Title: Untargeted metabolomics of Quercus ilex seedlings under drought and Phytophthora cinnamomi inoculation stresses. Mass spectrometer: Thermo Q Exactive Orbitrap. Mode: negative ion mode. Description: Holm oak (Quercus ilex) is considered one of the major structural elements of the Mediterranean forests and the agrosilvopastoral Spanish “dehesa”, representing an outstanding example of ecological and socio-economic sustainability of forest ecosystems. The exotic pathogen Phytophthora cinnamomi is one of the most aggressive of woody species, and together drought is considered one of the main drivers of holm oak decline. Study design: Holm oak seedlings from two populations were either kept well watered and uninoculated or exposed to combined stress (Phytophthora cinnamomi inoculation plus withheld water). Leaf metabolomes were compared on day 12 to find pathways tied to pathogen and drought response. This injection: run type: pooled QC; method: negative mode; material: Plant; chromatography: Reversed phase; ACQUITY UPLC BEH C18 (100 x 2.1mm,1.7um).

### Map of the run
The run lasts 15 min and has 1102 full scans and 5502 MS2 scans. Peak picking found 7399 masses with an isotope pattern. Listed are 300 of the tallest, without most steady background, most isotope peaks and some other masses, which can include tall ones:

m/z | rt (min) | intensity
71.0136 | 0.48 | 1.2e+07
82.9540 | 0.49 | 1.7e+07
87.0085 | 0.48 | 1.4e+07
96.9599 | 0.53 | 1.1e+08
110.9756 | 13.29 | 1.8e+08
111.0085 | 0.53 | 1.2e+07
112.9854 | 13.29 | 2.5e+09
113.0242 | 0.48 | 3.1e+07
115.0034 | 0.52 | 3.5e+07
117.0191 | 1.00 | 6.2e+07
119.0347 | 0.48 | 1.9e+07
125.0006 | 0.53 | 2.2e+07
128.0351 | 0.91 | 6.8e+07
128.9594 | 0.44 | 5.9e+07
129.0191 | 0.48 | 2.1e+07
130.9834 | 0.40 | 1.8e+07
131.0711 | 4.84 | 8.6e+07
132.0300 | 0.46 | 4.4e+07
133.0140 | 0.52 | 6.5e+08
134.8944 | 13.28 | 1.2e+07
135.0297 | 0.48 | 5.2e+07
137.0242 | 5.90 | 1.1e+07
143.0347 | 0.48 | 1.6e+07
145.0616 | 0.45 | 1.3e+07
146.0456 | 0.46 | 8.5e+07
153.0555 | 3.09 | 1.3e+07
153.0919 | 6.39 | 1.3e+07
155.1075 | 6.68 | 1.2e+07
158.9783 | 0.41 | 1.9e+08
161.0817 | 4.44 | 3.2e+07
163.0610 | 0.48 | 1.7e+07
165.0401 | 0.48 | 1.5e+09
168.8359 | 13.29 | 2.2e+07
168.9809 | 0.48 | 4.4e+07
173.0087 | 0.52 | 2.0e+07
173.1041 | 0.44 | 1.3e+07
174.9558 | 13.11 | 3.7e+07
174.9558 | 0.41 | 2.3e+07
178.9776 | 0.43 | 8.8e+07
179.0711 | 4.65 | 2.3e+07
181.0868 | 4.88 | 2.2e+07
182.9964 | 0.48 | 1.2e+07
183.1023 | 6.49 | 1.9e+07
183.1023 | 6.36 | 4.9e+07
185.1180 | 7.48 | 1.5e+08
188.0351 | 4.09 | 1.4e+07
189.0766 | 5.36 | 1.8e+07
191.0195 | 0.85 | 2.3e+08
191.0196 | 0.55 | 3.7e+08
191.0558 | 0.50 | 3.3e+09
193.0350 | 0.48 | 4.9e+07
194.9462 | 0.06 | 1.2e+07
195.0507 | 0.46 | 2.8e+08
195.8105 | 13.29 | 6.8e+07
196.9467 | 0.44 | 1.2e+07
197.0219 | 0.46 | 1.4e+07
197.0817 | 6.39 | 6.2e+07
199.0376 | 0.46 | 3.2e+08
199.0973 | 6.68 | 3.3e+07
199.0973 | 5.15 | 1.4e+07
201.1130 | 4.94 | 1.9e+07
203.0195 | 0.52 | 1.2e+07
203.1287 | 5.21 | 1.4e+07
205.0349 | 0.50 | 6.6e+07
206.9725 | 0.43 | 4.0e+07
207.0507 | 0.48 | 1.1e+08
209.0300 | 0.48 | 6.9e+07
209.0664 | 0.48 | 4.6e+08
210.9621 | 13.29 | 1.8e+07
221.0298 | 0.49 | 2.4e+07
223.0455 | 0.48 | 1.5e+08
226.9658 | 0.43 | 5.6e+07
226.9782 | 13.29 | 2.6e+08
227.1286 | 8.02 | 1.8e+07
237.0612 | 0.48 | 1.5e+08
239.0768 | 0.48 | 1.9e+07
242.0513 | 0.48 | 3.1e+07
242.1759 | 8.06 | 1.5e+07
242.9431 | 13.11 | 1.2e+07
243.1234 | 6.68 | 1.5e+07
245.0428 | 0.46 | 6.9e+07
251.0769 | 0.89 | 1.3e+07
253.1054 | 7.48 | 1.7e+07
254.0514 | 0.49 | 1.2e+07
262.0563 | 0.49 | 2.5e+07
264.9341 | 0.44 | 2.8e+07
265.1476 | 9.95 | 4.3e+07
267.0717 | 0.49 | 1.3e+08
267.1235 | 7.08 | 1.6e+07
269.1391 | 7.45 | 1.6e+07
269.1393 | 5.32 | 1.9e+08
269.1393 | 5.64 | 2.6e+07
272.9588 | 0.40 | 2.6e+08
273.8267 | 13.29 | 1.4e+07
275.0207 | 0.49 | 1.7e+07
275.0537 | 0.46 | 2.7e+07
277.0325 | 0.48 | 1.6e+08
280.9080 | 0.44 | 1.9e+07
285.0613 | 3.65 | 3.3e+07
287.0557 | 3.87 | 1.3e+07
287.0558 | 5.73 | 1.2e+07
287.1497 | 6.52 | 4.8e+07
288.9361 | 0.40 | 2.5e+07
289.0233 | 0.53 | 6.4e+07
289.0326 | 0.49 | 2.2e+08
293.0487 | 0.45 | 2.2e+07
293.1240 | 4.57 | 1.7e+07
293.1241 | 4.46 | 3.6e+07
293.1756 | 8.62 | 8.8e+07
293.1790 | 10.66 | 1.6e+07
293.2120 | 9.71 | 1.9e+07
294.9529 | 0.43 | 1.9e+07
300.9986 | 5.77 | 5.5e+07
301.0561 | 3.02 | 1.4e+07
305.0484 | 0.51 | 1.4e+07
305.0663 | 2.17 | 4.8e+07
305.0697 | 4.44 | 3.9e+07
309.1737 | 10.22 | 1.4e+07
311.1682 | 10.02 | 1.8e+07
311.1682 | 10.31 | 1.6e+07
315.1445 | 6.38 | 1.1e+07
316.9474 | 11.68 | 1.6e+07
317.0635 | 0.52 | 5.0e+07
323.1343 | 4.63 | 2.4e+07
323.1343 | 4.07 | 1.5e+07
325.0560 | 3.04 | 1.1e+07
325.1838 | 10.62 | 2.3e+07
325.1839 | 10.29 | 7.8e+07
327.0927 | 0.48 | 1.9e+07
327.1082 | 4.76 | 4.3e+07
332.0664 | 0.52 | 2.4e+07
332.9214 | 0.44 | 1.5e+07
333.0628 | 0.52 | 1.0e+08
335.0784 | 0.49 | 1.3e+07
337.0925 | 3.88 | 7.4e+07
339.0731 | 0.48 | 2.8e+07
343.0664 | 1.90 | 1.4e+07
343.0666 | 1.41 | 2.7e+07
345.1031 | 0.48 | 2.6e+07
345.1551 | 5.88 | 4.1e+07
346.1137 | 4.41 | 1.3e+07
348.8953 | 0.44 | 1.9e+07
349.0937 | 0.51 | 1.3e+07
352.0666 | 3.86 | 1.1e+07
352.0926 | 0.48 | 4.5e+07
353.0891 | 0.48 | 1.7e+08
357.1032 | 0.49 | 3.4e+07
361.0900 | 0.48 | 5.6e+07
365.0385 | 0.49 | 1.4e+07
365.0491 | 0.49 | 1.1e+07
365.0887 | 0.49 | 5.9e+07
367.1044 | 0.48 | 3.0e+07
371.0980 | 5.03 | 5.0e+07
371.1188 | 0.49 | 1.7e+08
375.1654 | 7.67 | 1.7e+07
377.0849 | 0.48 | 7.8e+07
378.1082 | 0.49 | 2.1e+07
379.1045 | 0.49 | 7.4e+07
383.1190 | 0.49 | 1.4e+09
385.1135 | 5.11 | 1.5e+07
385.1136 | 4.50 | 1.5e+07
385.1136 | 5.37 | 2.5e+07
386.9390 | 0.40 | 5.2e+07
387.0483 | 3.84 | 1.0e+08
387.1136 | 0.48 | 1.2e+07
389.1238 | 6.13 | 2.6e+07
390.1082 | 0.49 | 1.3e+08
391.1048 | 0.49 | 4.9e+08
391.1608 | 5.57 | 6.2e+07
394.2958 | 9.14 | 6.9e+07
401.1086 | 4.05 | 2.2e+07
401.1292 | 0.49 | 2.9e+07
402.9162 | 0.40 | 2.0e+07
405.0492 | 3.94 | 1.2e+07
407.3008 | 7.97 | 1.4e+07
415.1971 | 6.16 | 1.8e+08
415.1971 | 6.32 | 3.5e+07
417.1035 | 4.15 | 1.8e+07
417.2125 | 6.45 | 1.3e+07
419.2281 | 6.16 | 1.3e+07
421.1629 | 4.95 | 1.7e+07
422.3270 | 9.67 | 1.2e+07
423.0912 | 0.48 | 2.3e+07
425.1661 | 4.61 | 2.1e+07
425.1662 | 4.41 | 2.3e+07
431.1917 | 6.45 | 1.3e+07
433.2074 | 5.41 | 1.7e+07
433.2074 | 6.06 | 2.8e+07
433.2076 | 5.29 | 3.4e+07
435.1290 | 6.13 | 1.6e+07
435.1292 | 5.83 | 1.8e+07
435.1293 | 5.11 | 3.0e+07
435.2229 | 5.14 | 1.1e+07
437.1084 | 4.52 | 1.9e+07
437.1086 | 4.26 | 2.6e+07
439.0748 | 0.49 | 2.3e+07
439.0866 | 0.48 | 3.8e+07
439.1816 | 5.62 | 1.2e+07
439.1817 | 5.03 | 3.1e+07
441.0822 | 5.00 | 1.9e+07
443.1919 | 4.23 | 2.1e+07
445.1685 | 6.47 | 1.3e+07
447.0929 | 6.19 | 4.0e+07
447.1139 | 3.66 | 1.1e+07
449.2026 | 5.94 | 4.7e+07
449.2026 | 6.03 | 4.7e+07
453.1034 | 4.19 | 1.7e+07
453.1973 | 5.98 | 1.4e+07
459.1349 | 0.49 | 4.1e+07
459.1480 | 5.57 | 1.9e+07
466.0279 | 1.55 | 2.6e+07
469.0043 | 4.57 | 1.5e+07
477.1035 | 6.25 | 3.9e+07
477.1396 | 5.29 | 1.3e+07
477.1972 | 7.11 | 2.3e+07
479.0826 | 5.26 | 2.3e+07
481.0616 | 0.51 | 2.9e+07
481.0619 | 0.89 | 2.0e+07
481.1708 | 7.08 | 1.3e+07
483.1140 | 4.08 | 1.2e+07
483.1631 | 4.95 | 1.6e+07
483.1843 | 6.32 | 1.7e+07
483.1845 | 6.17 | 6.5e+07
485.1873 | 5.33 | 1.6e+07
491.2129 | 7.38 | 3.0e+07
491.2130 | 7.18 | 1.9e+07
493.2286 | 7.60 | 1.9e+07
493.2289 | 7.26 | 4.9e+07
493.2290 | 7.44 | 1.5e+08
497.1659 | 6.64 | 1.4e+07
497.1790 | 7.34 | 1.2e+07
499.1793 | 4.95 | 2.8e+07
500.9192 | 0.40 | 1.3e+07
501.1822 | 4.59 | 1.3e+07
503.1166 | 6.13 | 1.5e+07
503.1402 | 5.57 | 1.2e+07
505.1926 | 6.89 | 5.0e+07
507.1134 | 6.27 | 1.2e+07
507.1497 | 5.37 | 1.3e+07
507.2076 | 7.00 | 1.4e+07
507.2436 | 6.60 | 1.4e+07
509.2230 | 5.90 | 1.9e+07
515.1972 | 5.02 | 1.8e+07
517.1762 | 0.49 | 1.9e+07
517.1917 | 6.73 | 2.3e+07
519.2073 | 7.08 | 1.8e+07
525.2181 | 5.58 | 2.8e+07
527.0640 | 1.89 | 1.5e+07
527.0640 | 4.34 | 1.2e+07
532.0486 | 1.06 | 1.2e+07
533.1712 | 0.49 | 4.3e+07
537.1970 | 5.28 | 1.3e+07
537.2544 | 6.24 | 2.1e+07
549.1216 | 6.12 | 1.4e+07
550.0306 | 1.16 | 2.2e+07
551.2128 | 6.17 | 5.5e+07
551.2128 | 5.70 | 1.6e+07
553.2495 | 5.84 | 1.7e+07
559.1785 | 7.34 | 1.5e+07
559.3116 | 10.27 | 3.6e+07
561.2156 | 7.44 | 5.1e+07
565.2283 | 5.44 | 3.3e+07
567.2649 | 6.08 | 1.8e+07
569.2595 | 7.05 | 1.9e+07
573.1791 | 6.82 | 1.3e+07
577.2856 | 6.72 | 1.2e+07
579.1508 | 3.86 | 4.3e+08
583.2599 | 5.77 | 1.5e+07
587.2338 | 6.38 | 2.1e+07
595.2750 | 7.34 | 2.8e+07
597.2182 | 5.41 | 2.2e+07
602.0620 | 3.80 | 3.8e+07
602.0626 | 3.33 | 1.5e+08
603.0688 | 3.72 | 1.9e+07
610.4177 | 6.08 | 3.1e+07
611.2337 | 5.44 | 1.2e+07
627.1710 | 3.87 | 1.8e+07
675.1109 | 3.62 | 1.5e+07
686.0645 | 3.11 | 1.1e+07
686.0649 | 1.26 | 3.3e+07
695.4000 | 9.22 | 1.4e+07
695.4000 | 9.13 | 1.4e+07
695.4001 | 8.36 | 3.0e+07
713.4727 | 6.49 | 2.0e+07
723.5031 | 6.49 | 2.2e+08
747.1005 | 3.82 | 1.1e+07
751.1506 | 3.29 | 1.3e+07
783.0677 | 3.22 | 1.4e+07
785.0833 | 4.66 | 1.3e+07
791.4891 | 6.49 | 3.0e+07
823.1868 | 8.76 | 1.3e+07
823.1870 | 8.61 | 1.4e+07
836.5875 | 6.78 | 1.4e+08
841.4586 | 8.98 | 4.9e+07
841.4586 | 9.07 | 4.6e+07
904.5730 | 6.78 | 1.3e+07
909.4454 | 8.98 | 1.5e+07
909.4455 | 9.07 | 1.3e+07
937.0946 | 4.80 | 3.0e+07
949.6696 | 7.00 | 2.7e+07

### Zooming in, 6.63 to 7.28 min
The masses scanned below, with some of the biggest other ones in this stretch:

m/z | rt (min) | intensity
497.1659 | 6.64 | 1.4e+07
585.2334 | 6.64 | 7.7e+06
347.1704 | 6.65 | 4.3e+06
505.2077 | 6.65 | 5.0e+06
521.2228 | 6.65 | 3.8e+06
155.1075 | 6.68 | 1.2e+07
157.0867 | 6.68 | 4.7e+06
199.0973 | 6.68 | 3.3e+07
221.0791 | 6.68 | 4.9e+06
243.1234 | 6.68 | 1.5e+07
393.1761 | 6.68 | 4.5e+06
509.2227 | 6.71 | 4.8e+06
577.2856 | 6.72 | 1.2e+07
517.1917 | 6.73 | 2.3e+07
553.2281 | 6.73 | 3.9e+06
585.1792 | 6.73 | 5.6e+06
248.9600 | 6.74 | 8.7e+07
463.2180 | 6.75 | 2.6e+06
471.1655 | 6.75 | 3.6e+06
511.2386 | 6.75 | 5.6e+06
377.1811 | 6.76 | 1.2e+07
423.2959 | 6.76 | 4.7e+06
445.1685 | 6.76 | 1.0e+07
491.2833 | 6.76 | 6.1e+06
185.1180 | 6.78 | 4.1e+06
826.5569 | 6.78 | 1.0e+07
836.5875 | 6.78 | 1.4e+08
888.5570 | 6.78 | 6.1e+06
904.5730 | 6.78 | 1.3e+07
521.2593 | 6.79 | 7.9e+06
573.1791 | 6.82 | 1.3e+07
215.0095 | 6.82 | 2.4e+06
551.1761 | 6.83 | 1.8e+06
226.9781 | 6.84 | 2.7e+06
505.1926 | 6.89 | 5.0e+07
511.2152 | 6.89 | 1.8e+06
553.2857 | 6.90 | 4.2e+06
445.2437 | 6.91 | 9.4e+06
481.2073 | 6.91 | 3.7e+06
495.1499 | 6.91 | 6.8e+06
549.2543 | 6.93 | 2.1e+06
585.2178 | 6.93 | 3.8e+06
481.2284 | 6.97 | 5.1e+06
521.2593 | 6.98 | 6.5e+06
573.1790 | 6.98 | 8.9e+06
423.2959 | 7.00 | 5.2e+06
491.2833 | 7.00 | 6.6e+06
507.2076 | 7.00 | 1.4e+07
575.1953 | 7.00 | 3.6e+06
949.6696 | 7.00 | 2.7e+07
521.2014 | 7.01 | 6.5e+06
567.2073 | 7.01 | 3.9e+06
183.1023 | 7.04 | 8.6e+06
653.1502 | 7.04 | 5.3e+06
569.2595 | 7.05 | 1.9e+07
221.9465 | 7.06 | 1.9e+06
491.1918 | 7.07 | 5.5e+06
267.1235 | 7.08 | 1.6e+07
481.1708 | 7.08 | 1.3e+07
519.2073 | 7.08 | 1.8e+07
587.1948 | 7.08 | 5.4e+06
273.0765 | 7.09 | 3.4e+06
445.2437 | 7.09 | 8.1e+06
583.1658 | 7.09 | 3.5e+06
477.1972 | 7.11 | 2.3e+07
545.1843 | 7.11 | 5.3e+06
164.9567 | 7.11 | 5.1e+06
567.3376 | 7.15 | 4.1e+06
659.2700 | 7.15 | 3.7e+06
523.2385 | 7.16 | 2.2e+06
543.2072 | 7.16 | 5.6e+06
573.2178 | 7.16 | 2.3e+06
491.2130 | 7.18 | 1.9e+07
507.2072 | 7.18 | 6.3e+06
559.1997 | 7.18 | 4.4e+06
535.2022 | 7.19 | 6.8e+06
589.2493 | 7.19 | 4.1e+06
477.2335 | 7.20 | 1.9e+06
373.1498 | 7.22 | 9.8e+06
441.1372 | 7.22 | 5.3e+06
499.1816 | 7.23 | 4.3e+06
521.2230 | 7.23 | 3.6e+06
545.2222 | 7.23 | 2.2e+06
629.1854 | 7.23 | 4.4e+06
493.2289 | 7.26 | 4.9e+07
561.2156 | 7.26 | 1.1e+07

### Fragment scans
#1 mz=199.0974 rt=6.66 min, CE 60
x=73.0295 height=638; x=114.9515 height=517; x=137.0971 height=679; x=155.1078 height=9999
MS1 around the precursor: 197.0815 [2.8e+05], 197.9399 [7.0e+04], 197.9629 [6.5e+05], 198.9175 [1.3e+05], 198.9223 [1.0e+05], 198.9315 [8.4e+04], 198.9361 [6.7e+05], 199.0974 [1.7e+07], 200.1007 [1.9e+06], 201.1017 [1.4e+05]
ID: C10H15O4-; most likely C10H16O4 as [M-H]-. No structure assigned.
Candidates for C10H16O4 [M-H]-, with the chance of each:
2,7-dimethyloct-4-enedioic acid, CC(CC=CCC(C)C(=O)O)C(=O)O 0.19
2,6R-Dimethyl-2E-octen-1,8-dioic acid, CC(=CCCC(C)CC(=O)O)C(=O)O 0.06
2,4,6-trimethylhept-2-enedioic acid, CC(=CC(C)CC(C)C(=O)O)C(=O)O 0.03
something else 0.72
Assigned peaks:
155.1078: C9H15O2- loss of CO2
137.0971: C9H13O- loss of CH2O3
73.0295: C3H5O2-

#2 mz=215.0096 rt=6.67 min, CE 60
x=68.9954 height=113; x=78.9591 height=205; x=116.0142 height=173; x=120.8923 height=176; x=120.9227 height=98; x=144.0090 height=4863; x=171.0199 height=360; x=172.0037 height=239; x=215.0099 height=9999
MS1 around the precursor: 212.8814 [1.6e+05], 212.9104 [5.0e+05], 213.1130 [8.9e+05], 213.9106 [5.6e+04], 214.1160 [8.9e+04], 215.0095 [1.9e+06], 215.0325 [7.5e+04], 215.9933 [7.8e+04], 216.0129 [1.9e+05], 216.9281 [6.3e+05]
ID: C10H3N2O4-; most likely C10H4N2O4 as [M-H]-. No structure assigned.
Candidates for C10H4N2O4 [M-H]-, with the chance of each:
pyrrolo[3,4-f]isoindole-1,3,5,7-tetrone, O=c1[nH]c(=O)c2cc3c(=O)[nH]c(=O)c3cc12 0.49
pyrrolo[3,4-e]isoindole-1,3,6,8-tetrone, O=c1[nH]c(=O)c2c1ccc1c(=O)[nH]c(=O)c12 0.11
3,5-diiminofuro[3,4-f][2]benzofuran-1,7-dione, N=c1oc(=O)c2cc3c(=O)oc(=N)c3cc12 0.04
something else 0.36

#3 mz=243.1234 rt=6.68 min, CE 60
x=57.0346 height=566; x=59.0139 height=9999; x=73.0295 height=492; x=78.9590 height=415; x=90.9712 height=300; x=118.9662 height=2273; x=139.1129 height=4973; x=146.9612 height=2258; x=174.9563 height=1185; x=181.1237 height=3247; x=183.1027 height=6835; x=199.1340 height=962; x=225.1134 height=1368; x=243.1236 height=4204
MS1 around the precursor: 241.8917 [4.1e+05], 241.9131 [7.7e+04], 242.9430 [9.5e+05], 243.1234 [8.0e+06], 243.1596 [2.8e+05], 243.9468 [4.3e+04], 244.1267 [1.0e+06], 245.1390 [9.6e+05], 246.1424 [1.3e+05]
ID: Ion formula C12H19O5-; adduct and structure open.
Assigned peaks:
243.1236: precursor
225.1134: C12H17O4- loss of H2O
199.1340: C11H19O3- loss of CO2
183.1027: C10H15O3- loss of C2H4O2
181.1237: C11H17O2- loss of CH2O3
139.1129: C9H15O-
73.0295: C3H5O2-
59.0139: C2H3O2-
57.0346: C3H5O-

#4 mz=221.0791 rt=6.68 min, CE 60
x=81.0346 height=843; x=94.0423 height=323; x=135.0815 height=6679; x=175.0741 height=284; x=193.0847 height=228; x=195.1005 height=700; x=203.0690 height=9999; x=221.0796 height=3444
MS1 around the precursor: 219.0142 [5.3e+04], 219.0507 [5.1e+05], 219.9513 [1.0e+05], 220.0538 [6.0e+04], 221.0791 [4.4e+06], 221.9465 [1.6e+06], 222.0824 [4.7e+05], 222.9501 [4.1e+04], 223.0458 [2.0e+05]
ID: Comes out with scan 1, and together they fit one molecule, C10H16O4, as [M-H]- there and [M+Na-2H]- here. That would make the ion C10H14NaO4-.
Assigned peaks:
221.0796: precursor
203.0690: C10H12NaO3- loss of H2O
135.0815: C9H11O- loss of CH3NaO3
81.0346: C5H5O-

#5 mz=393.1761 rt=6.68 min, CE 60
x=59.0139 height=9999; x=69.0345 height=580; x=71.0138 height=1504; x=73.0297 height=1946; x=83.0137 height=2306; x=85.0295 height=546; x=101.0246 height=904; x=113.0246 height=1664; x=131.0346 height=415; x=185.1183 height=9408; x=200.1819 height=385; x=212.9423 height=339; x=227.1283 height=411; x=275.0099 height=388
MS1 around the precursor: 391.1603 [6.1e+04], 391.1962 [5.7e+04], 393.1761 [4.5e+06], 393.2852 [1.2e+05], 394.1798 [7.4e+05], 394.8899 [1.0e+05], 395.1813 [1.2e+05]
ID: Ion formula C17H29O10-; adduct and structure open.
Assigned peaks:
227.1283: C12H19O4-
185.1183: C10H17O3-
131.0346: C5H7O4-
113.0246: C5H5O3-
101.0246: C4H5O3-
85.0295: C4H5O2-
83.0137: C4H3O2-
73.0297: C3H5O2-
71.0138: C3H3O2-
69.0345: C4H5O-
59.0139: C2H3O2-

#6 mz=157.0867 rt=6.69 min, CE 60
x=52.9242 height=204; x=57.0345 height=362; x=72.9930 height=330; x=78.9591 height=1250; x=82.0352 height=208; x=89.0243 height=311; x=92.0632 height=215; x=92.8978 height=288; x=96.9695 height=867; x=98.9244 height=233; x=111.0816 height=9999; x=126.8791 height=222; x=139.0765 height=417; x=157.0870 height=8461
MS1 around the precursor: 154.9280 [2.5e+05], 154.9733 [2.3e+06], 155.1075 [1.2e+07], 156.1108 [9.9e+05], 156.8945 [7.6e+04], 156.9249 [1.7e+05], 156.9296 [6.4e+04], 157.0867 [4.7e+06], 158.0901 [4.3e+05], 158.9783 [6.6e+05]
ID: Ion formula C8H13O3-; adduct and structure open.
Assigned peaks:
157.0870: precursor
139.0765: C8H11O2- loss of H2O
111.0816: C7H11O- loss of CH2O2

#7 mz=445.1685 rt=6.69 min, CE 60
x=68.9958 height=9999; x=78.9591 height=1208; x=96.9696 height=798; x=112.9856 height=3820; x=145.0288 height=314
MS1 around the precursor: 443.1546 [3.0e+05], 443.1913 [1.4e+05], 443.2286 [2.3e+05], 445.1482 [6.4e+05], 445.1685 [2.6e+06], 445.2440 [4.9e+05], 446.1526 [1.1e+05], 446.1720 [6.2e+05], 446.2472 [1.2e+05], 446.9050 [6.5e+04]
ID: Ion formula C18H30NaO11-; adduct and structure open. This ion alone may not settle the call.
Assigned peaks:
112.9856: C2H2NaO4-
68.9958: CH2NaO2-

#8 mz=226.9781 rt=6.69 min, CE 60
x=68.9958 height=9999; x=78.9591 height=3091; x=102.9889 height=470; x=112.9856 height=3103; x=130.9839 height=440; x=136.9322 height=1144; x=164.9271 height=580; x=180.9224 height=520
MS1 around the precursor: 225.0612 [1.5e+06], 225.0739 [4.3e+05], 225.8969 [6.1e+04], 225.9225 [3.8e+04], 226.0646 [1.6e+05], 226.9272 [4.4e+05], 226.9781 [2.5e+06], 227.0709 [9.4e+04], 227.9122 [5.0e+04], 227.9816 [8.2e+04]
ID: Ion formula C4HF6O4-; adduct and structure open.
Assigned peaks:
112.9856: C2F3O2-
68.9958: CF3-

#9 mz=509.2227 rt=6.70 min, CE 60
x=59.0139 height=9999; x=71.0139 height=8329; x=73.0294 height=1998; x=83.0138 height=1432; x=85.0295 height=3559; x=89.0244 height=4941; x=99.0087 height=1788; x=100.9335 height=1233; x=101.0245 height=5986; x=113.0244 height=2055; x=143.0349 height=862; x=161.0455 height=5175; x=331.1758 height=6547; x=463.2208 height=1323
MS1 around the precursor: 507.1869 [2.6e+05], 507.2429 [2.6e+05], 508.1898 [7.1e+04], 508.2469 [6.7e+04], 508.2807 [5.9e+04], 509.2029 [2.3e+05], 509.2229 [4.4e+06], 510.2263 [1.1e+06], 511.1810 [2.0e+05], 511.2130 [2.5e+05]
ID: Ion formula C22H37O13-; adduct and structure open.
Assigned peaks:
331.1758: C16H27O7-
161.0455: C6H9O5-
143.0349: C6H7O4-
113.0244: C5H5O3-
101.0245: C4H5O3-
99.0087: C4H3O3-
89.0244: C3H5O3-
85.0295: C4H5O2-
83.0138: C4H3O2-
73.0294: C3H5O2-
71.0139: C3H3O2-
59.0139: C2H3O2-

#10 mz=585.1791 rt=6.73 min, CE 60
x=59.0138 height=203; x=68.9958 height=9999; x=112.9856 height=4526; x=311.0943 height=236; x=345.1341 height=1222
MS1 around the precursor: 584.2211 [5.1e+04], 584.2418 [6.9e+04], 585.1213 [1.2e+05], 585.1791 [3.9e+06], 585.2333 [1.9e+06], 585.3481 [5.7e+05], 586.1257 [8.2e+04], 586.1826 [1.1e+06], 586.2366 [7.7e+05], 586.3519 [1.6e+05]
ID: Best ion formula, uncertain: C24H34NaO15-. This ion alone may not settle the call.
Assigned peaks:
345.1341: C19H21O6-
112.9856: C2H2NaO4-
68.9958: CH2NaO2-

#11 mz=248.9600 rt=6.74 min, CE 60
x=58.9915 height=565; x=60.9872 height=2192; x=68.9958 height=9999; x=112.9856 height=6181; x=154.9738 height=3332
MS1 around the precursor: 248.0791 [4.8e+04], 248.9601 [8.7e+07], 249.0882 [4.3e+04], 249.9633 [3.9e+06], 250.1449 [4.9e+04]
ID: Ion formula C4F6NaO4-; adduct and structure open. This ion alone may not settle the call.
Assigned peaks:
154.9738: C2F4NaO2- loss of C2F2O2
112.9856: C2F3O2-
68.9958: CF3-

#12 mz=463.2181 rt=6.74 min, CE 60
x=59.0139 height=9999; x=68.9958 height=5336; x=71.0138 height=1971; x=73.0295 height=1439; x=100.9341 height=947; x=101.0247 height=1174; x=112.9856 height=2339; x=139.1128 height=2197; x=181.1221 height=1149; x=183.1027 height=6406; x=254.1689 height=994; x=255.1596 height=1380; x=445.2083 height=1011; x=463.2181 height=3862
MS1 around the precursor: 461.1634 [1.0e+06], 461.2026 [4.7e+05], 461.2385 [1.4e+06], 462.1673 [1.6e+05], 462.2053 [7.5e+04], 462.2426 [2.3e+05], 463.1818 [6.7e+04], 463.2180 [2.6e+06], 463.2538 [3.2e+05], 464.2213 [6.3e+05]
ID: Best ion formula, uncertain: C21H35O11-.
Assigned peaks:
463.2181: precursor
445.2083: C21H33O10- loss of H2O
255.1596: C14H23O4-
183.1027: C10H15O3-
139.1128: C9H15O-
101.0247: C4H5O3-
73.0295: C3H5O2-
71.0138: C3H3O2-
59.0139: C2H3O2-

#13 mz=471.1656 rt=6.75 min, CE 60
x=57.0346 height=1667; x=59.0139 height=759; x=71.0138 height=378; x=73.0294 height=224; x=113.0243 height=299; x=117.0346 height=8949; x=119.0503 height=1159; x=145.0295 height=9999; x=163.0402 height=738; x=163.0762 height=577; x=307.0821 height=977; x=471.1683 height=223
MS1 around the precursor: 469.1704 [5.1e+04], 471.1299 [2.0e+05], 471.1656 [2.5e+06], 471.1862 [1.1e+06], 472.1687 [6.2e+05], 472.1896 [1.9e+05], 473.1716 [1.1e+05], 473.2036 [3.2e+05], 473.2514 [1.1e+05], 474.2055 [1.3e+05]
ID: Tentatively CC(=O)CCc1ccc(OC2OC(COC(=O)C=Cc3ccc(O)cc3)C(O)C(O)C2O)cc1 or a related isomer (C25H28O9, [M-H]-).
Candidates for C25H28O9 [M-H]-, with the chance of each:
CC(=O)CCc1ccc(OC2OC(COC(=O)C=Cc3ccc(O)cc3)C(O)C(O)C2O)cc1 0.36
CC(=O)CCc1ccc(OC2OC(CO)C(O)C(O)C2OC(=O)C=Cc2ccc(O)cc2)cc1 0.19
something else 0.45
Assigned peaks:
471.1683: precursor
307.0821: C15H15O7-
163.0762: C10H11O2-
163.0402: C9H7O3-
145.0295: C9H5O2-
119.0503: C8H7O-
117.0346: C8H5O-
59.0139: C2H3O2-
57.0346: C3H5O-

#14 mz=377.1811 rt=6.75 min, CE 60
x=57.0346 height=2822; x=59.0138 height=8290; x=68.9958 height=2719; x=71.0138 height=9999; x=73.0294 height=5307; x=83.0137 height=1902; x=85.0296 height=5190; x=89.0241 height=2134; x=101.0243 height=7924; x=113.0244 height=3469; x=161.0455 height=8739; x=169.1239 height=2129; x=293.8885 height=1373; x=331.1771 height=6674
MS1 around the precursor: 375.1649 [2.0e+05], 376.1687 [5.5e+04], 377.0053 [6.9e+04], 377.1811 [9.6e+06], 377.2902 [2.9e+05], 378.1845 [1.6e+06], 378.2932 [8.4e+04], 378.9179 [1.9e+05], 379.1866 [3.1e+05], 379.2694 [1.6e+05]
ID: Ion formula C17H29O9-; adduct and structure open. Likely class: Prenol lipids.
Assigned peaks:
331.1771: C16H27O7- loss of CH2O2
169.1239: C10H17O2-
161.0455: C6H9O5-
113.0244: C5H5O3-
101.0243: C4H5O3-
89.0241: C3H5O3-
85.0296: C4H5O2-
83.0137: C4H3O2-
73.0294: C3H5O2-
71.0138: C3H3O2-
59.0138: C2H3O2-
57.0346: C3H5O-

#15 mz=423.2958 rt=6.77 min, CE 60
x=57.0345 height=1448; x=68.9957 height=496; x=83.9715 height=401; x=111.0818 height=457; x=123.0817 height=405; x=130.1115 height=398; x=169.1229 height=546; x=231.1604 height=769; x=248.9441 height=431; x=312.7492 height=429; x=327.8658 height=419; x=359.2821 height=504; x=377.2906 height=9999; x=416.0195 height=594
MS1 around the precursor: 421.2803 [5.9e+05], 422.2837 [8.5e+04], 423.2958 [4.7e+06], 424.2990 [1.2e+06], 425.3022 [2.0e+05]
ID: Best ion formula, uncertain: C21H43O8-.
Assigned peaks:
377.2906: C20H41O6- loss of CH2O2
231.1604: C12H23O4-
169.1229: C10H17O2-
123.0817: C8H11O-
111.0818: C7H11O-
57.0345: C3H5O-

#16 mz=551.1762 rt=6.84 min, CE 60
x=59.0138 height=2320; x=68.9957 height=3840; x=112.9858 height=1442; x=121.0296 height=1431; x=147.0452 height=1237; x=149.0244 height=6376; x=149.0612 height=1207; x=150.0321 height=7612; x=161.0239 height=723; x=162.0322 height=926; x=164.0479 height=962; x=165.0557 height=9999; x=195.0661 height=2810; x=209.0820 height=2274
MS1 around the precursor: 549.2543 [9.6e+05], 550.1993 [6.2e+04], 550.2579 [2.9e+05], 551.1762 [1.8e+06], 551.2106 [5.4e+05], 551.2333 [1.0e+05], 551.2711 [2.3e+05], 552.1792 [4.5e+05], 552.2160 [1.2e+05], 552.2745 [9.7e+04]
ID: Best ion formula, uncertain: C26H31O13-.
Assigned peaks:
209.0820: C11H13O4-
195.0661: C10H11O4-
165.0557: C9H9O3-
161.0239: C9H5O3-
150.0321: C8H6O3-•
149.0612: C9H9O2-
149.0244: C8H5O3-
147.0452: C9H7O2-
121.0296: C7H5O2-
59.0138: C2H3O2-

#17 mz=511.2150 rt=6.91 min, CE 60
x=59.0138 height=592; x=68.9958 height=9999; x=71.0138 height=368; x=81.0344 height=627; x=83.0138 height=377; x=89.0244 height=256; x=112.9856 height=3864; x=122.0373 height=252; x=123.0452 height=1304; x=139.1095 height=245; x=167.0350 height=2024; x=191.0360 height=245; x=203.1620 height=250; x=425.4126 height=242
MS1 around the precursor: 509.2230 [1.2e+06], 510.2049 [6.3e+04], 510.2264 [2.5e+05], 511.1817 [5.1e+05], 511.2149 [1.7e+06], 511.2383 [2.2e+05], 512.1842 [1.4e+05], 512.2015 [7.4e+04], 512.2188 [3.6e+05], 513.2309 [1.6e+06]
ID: Best ion formula, uncertain: C23H36NaO11-. This ion alone may not settle the call.
Assigned peaks:
167.0350: C8H7O4-
123.0452: C7H7O2-
112.9856: C2H2NaO4-
81.0344: C5H5O-
68.9958: CH2NaO2-
59.0138: C2H3O2-

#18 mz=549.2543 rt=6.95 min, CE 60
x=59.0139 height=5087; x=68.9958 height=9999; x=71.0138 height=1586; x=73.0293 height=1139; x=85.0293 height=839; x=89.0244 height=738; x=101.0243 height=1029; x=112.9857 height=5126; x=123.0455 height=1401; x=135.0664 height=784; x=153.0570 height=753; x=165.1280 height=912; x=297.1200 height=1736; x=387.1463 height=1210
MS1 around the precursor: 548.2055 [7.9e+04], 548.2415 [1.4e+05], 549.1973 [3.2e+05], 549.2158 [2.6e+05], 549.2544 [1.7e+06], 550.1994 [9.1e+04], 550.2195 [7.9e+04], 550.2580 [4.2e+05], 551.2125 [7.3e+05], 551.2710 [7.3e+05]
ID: C25H41O13-; most likely C25H42O13 as [M-H]-. No structure assigned. Much of the strong signal is not assigned to this ion.

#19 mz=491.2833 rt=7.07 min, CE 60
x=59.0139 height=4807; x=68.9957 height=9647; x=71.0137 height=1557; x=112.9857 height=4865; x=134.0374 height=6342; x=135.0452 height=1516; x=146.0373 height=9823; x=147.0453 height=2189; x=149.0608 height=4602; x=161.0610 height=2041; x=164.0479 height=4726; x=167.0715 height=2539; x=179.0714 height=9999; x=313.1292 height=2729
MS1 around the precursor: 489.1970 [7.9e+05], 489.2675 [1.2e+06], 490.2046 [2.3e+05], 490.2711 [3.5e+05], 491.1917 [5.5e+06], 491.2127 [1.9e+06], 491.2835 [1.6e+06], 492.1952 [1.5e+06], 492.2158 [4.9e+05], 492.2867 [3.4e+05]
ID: Best ion formula, uncertain: C22H44NaO10-. This ion alone may not settle the call. The spectrum may be mixed.
Assigned peaks:
179.0714: C10H11O3-
167.0715: C9H11O3-
164.0479: C9H8O3-•
161.0610: C10H9O2-
149.0608: C9H9O2-
147.0453: C9H7O2-
146.0373: C9H6O2-•
135.0452: C8H7O2-
134.0374: C8H6O2-•
112.9857: C2H2NaO4-
71.0137: C3H3O2-
68.9957: CH2NaO2-
59.0139: C2H3O2-

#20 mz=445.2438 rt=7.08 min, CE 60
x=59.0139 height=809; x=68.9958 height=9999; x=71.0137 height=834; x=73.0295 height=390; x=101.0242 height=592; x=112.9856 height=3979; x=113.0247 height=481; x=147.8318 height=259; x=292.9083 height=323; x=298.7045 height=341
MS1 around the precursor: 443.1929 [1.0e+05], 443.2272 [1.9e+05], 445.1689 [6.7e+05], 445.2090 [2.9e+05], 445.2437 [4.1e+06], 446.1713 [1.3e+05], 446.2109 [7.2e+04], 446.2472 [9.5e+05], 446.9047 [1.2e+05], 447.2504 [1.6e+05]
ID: By mass alone: 101.0242 C4H5O3-, 71.0137 C3H3O2-, 59.0139 C2H3O2-.

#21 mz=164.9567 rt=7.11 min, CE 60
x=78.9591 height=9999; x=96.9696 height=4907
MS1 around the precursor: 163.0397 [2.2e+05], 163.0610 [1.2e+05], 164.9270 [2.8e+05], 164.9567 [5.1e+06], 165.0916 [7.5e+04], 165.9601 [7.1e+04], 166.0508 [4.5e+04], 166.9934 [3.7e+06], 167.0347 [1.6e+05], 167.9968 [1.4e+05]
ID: Tentatively dihydroxymethyl dihydrogen phosphate, O=P(O)(O)OC(O)O (CH5O6P, [M+Na-2H]-). This ion alone may not settle the call.
Assigned peaks:
96.9696: H2O4P- loss of CHNaO2
78.9591: O3P- loss of CH3NaO3

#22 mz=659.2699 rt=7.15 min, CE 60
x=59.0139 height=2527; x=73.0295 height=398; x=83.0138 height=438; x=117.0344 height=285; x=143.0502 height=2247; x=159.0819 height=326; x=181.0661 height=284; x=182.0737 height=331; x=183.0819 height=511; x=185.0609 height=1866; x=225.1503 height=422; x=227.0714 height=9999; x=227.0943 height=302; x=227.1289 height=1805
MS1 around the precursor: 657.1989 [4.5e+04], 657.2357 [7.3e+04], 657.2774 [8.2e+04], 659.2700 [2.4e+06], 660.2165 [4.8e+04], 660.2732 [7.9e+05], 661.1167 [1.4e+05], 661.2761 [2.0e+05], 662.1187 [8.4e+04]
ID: C34H43O13-; most likely C34H44O13 as [M-H]-. No structure assigned.
Assigned peaks:
227.1289: C12H19O4-
227.0714: C14H11O3-
225.1503: C13H21O3-
185.0609: C12H9O2-
183.0819: C13H11O-
143.0502: C10H7O-
83.0138: C4H3O2-
59.0139: C2H3O2-

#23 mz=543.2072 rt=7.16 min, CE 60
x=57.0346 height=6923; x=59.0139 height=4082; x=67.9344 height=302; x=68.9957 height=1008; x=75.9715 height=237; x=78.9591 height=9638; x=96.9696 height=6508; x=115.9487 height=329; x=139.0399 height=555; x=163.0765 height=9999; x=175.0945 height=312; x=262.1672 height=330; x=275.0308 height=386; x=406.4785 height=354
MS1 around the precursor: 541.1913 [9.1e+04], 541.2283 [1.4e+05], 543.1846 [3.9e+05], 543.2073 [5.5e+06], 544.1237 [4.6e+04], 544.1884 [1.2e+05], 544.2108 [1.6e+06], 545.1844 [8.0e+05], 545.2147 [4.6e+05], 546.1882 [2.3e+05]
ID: By mass alone: 139.0399 C7H7O3-, 59.0139 C2H3O2-, 57.0346 C3H5O-.

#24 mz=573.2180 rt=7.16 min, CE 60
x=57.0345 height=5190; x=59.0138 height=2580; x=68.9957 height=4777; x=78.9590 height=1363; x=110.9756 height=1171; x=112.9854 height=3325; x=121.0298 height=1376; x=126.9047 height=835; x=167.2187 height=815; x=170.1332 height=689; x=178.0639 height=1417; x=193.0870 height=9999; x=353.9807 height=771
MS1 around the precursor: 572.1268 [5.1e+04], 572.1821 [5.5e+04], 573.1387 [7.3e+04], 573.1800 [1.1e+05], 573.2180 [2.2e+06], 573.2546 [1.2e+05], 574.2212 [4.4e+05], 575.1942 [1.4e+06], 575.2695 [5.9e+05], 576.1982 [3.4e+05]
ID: By mass alone: 59.0138 C2H3O2-, 57.0345 C3H5O-.

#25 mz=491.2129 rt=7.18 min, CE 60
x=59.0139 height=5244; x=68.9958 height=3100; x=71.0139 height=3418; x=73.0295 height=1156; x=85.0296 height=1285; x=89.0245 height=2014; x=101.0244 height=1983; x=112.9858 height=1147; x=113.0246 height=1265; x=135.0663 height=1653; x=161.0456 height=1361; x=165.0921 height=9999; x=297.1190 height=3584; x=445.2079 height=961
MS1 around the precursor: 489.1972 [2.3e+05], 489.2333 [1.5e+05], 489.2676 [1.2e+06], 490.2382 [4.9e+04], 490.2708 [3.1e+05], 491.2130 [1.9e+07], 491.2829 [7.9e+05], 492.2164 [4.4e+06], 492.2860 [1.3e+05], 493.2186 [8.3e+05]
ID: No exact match. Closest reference: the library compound, CC(CCc1ccc(O)cc1)OC1OC(COC2OCC(O)(CO)C2O)C(O)C(O)C1O ([M+HCOO]- 505.1927), shifted by -13.9793 (+H2 -O). (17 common, 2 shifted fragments) So [M+HCOO]- of C21H34O10. The formula is firmer than the structure.
Assigned peaks:
165.0921: C10H13O2-
161.0456: C6H9O5-
113.0246: C5H5O3-
101.0244: C4H5O3-
89.0245: C3H5O3-
85.0296: C4H5O2-
73.0295: C3H5O2-
71.0139: C3H3O2-
59.0139: C2H3O2-

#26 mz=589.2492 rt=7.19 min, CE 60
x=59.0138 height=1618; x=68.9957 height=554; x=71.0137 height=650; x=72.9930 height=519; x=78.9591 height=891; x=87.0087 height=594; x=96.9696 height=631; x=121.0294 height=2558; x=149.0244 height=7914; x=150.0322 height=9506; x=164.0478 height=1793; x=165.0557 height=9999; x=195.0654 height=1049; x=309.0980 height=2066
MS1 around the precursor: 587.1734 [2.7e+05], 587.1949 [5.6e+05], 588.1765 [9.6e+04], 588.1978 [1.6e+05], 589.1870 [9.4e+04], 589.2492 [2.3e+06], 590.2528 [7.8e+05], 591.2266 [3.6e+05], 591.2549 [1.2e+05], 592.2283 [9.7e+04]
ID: Best ion formula, uncertain: C27H41O14-.
Assigned peaks:
309.0980: C15H17O7-
195.0654: C10H11O4-
165.0557: C9H9O3-
164.0478: C9H8O3-•
150.0322: C8H6O3-•
149.0244: C8H5O3-
121.0294: C7H5O2-
87.0087: C3H3O3-
72.9930: C2HO3-
71.0137: C3H3O2-
59.0138: C2H3O2-

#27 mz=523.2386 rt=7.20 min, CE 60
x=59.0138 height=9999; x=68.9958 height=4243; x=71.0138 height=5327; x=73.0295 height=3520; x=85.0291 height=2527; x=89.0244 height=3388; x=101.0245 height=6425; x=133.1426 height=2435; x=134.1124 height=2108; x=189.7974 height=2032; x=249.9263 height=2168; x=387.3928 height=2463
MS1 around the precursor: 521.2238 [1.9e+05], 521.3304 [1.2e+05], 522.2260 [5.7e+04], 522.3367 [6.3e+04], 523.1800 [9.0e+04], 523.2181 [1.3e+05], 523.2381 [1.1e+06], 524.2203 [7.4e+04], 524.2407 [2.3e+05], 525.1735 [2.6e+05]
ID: Best ion formula, uncertain: C23H39O13-.
Assigned peaks:
101.0245: C4H5O3-
89.0244: C3H5O3-
85.0291: C4H5O2-
73.0295: C3H5O2-
71.0138: C3H3O2-
59.0138: C2H3O2-

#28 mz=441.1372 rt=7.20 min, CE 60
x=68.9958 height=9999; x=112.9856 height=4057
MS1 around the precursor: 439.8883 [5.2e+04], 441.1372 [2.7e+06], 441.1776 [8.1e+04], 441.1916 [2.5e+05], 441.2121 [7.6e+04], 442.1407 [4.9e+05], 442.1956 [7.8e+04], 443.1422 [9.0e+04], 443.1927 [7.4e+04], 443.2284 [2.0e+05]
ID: Ion formula C18H26NaO11-; adduct and structure open. This ion alone may not settle the call.
Assigned peaks:
112.9856: C2H2NaO4-
68.9958: CH2NaO2-

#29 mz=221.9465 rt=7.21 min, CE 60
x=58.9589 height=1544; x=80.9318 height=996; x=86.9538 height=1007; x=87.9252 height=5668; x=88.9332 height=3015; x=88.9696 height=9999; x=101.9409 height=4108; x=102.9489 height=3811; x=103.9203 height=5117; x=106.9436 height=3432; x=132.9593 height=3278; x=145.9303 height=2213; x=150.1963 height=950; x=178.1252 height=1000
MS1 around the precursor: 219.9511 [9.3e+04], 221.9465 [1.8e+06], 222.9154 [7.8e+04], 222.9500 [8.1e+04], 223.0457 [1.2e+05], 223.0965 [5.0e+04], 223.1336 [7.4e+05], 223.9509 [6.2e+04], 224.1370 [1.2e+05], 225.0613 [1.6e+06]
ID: Likely inorganic or metal-containing ion.

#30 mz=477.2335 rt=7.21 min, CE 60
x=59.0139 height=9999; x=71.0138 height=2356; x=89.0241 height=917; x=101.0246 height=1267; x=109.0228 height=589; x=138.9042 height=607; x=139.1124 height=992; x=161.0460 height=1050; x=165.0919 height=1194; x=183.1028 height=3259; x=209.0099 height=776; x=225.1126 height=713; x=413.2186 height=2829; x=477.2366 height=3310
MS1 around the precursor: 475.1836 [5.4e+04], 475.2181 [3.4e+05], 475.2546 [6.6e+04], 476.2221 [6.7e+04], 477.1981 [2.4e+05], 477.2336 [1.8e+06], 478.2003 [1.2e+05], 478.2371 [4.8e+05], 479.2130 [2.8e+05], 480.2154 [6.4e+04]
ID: Ion formula C22H37O11-; adduct and structure open.
Assigned peaks:
477.2366: precursor
413.2186: C21H33O8- loss of CH2O2 + H2O
225.1126: C12H17O4-
209.0099: C9H5O6-
183.1028: C10H15O3-
165.0919: C10H13O2-
161.0460: C6H9O5-
139.1124: C9H15O-
101.0246: C4H5O3-
89.0241: C3H5O3-
71.0138: C3H3O2-
59.0139: C2H3O2-

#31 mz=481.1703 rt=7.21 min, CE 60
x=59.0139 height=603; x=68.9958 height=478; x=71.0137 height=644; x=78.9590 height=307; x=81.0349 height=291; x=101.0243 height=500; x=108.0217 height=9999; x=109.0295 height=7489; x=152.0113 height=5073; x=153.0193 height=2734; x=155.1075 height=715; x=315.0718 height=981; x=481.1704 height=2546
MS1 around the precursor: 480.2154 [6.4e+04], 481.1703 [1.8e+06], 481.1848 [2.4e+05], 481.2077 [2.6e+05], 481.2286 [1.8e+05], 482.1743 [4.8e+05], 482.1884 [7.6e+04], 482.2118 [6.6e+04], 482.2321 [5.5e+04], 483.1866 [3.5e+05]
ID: C23H29O11-; most likely C23H30O11 as [M-H]-. No structure assigned. Likely class: Saccharolipids.
Candidates for C23H30O11 [M-H]-, with the chance of each:
CC(C)(O)C1CC=C(C(=O)OCC2OC(Oc3ccc(O)c(C(=O)O)c3)C(O)C(O)C2O)CC1 (in silico) 0.15
something else 0.85
Assigned peaks:
481.1704: precursor
315.0718: C13H15O9-
155.1075: C9H15O2-
153.0193: C7H5O4-
152.0113: C7H4O4-•
109.0295: C6H5O2-
108.0217: C6H4O2-•
101.0243: C4H5O3-
71.0137: C3H3O2-
59.0139: C2H3O2-

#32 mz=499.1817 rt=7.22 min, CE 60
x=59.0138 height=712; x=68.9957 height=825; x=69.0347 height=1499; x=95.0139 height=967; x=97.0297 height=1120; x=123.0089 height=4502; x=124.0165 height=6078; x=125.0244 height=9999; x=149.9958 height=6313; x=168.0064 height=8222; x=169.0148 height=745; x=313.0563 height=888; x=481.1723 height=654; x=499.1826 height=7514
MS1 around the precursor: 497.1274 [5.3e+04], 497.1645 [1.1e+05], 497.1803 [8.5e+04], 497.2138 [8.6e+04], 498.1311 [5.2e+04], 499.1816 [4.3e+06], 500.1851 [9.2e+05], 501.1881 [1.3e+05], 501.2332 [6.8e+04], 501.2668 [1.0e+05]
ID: C23H31O12-; most likely C23H32O12 as [M-H]-. No structure assigned.
Assigned peaks:
499.1826: precursor
481.1723: C23H29O11- loss of H2O
313.0563: C13H13O9-
169.0148: C7H5O5-
168.0064: C7H4O5-•
125.0244: C6H5O3-
124.0165: C6H4O3-•
97.0297: C5H5O2-
95.0139: C5H3O2-
69.0347: C4H5O-
59.0138: C2H3O2-

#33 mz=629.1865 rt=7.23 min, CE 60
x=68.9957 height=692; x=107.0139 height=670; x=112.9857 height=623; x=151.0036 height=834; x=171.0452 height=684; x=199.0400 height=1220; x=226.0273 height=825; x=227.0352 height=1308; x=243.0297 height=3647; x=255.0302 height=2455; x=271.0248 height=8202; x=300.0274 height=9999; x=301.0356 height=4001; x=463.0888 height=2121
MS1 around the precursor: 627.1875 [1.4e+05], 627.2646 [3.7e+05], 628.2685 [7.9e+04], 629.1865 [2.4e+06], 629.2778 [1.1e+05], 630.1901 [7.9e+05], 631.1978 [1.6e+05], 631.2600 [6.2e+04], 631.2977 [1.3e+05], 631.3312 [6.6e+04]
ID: Tentatively Cypellogin A, CC(C)(O)C1CC=C(C(=O)OCC2OC(Oc3c(-c4ccc(O)c(O)c4)oc4cc(O)cc(O)c4c3=O)C(O)C(O)C2O)CC1 or a related isomer (C31H34O14, [M-H]-). Likely class: Flavonoids.
Assigned peaks:
463.0888: C21H19O12-
301.0356: C15H9O7-
300.0274: C15H8O7-•
243.0297: C13H7O5-
227.0352: C13H7O4-
199.0400: C12H7O3-
171.0452: C11H7O2-

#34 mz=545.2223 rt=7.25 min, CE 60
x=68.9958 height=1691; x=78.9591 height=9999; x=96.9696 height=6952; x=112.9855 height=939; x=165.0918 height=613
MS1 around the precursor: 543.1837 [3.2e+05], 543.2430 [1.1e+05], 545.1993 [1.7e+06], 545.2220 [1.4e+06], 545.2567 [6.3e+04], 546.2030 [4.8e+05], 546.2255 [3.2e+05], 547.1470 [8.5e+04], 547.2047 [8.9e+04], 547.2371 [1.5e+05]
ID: Best ion formula, uncertain: C23H38NaO13-. This ion alone may not settle the call. Much of the strong signal is not assigned to this ion. The spectrum may be mixed.

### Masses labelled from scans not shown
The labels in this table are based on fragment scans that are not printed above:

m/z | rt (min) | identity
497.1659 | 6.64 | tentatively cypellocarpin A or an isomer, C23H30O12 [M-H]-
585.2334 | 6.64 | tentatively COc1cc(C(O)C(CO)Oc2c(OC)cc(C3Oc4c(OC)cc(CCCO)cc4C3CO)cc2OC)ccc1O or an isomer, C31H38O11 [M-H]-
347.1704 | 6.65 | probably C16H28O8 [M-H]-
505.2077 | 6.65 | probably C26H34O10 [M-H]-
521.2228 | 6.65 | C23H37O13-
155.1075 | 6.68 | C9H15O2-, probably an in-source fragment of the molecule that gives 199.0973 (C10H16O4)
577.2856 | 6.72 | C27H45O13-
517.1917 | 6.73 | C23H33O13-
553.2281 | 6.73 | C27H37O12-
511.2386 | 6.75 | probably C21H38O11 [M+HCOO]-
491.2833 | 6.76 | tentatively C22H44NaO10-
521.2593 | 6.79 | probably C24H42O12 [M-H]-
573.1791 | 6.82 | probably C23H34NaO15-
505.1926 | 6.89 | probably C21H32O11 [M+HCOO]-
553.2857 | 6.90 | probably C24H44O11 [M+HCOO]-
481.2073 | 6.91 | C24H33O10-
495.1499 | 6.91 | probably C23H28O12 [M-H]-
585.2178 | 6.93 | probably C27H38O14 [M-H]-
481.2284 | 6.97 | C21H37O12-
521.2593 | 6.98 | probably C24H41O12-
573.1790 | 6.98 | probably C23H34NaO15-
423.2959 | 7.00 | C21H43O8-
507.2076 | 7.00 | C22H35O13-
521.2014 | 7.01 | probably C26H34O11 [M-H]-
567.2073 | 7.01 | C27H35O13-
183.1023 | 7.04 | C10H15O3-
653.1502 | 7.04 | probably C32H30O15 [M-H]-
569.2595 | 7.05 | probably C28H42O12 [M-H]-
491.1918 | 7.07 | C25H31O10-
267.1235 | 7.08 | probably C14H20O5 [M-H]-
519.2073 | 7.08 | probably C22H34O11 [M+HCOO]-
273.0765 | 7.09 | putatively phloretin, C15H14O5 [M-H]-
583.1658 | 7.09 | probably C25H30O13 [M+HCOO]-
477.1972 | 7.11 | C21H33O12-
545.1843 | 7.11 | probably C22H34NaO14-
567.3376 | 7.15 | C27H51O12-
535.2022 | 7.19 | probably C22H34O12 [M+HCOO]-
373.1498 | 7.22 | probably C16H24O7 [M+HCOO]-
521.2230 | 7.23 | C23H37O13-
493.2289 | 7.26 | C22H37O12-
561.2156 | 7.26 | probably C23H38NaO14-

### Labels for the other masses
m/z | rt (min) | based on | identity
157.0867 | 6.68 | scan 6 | C8H13O3-
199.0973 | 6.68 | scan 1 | probably C10H16O4 [M-H]-
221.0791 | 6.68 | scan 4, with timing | probably [M+Na-2H]- of the molecule that gives 199.0973 (C10H16O4)
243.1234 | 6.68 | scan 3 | C12H19O5-
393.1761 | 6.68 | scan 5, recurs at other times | C17H29O10- (perhaps background, or a peak's tail)
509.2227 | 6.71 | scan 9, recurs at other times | C22H37O13- (perhaps background, or a peak's tail)
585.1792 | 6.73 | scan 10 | tentatively C24H34NaO15-
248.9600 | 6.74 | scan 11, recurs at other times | probably C4F6NaO4- (perhaps background, or a peak's tail)
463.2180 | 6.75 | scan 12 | tentatively C21H35O11-
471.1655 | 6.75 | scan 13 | tentatively CC(=O)CCc1ccc(OC2OC(COC(=O)C=Cc3ccc(O)cc3)C(O)C(O)C2O)cc1 or an isomer, C25H28O9 [M-H]-
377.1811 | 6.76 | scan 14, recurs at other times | C17H29O9- (perhaps background, or a peak's tail)
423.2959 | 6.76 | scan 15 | tentatively C21H43O8-
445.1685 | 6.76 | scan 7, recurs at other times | probably C18H30NaO11- (perhaps background, or a peak's tail)
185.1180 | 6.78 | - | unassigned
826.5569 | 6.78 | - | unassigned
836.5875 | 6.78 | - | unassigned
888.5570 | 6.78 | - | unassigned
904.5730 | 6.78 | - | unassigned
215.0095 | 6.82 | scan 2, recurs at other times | probably C10H4N2O4 [M-H]- (perhaps background, or a peak's tail)
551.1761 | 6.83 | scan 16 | tentatively C26H31O13-
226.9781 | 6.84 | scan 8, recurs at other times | C4HF6O4- (perhaps background, or a peak's tail)
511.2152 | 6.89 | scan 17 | tentatively C23H36NaO11-
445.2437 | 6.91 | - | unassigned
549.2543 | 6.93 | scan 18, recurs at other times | probably C25H42O13 [M-H]- (the spectrum may be mixed) (perhaps background, or a peak's tail)
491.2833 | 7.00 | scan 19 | tentatively C22H44NaO10- (the spectrum may be mixed)
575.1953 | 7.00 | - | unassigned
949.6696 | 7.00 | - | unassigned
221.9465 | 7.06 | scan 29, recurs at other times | probably an inorganic or metal-containing ion (perhaps background, or a peak's tail)
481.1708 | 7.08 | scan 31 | probably C23H30O11 [M-H]-
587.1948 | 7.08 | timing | probably [M+HCOO+HCOONa]- of the molecule that gives 519.2073 (C22H34O11)
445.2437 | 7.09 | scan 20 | unassigned
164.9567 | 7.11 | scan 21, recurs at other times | tentatively dihydroxymethyl dihydrogen phosphate, CH5O6P [M+Na-2H]- (perhaps background, or a peak's tail)
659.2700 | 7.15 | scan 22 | probably C34H44O13 [M-H]-
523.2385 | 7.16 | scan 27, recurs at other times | tentatively C23H39O13- (perhaps background, or a peak's tail)
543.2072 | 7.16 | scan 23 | unassigned
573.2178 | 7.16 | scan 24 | unassigned
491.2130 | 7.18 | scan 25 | probably C21H34O10 [M+HCOO]-
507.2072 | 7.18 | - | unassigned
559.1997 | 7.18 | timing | probably [M+HCOO+HCOONa]- of the molecule that gives 491.2130 (C21H34O10)
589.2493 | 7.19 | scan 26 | tentatively C27H41O14-
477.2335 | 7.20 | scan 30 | C22H37O11-
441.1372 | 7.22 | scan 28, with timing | probably [M+HCOO+HCOONa]- of the molecule that gives 373.1498 (C16H24O7)
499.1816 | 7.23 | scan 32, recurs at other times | probably C23H32O12 [M-H]- (perhaps background, or a peak's tail)
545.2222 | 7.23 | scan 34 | tentatively C23H38NaO13- (the spectrum may be mixed)
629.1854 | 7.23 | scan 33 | tentatively Cypellogin A or an isomer, C31H34O14 [M-H]-

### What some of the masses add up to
- At 6.68 min, 3 masses probably come from one molecule, C10H16O4: 199.0973 [M-H]-, 221.0791 [M+Na-2H]- and 155.1075 fragment.
- At 7.08 min, 2 masses probably come from one molecule, C22H34O11: 519.2073 [M+HCOO]- and 587.1948 [M+HCOO+HCOONa]-.
- At 7.18 min, 2 masses probably come from one molecule, C21H34O10: 491.2130 [M+HCOO]- and 559.1997 [M+HCOO+HCOONa]-.
- At 7.22 min, 2 masses probably come from one molecule, C16H24O7: 373.1498 [M+HCOO]- and 441.1372 [M+HCOO+HCOONa]-.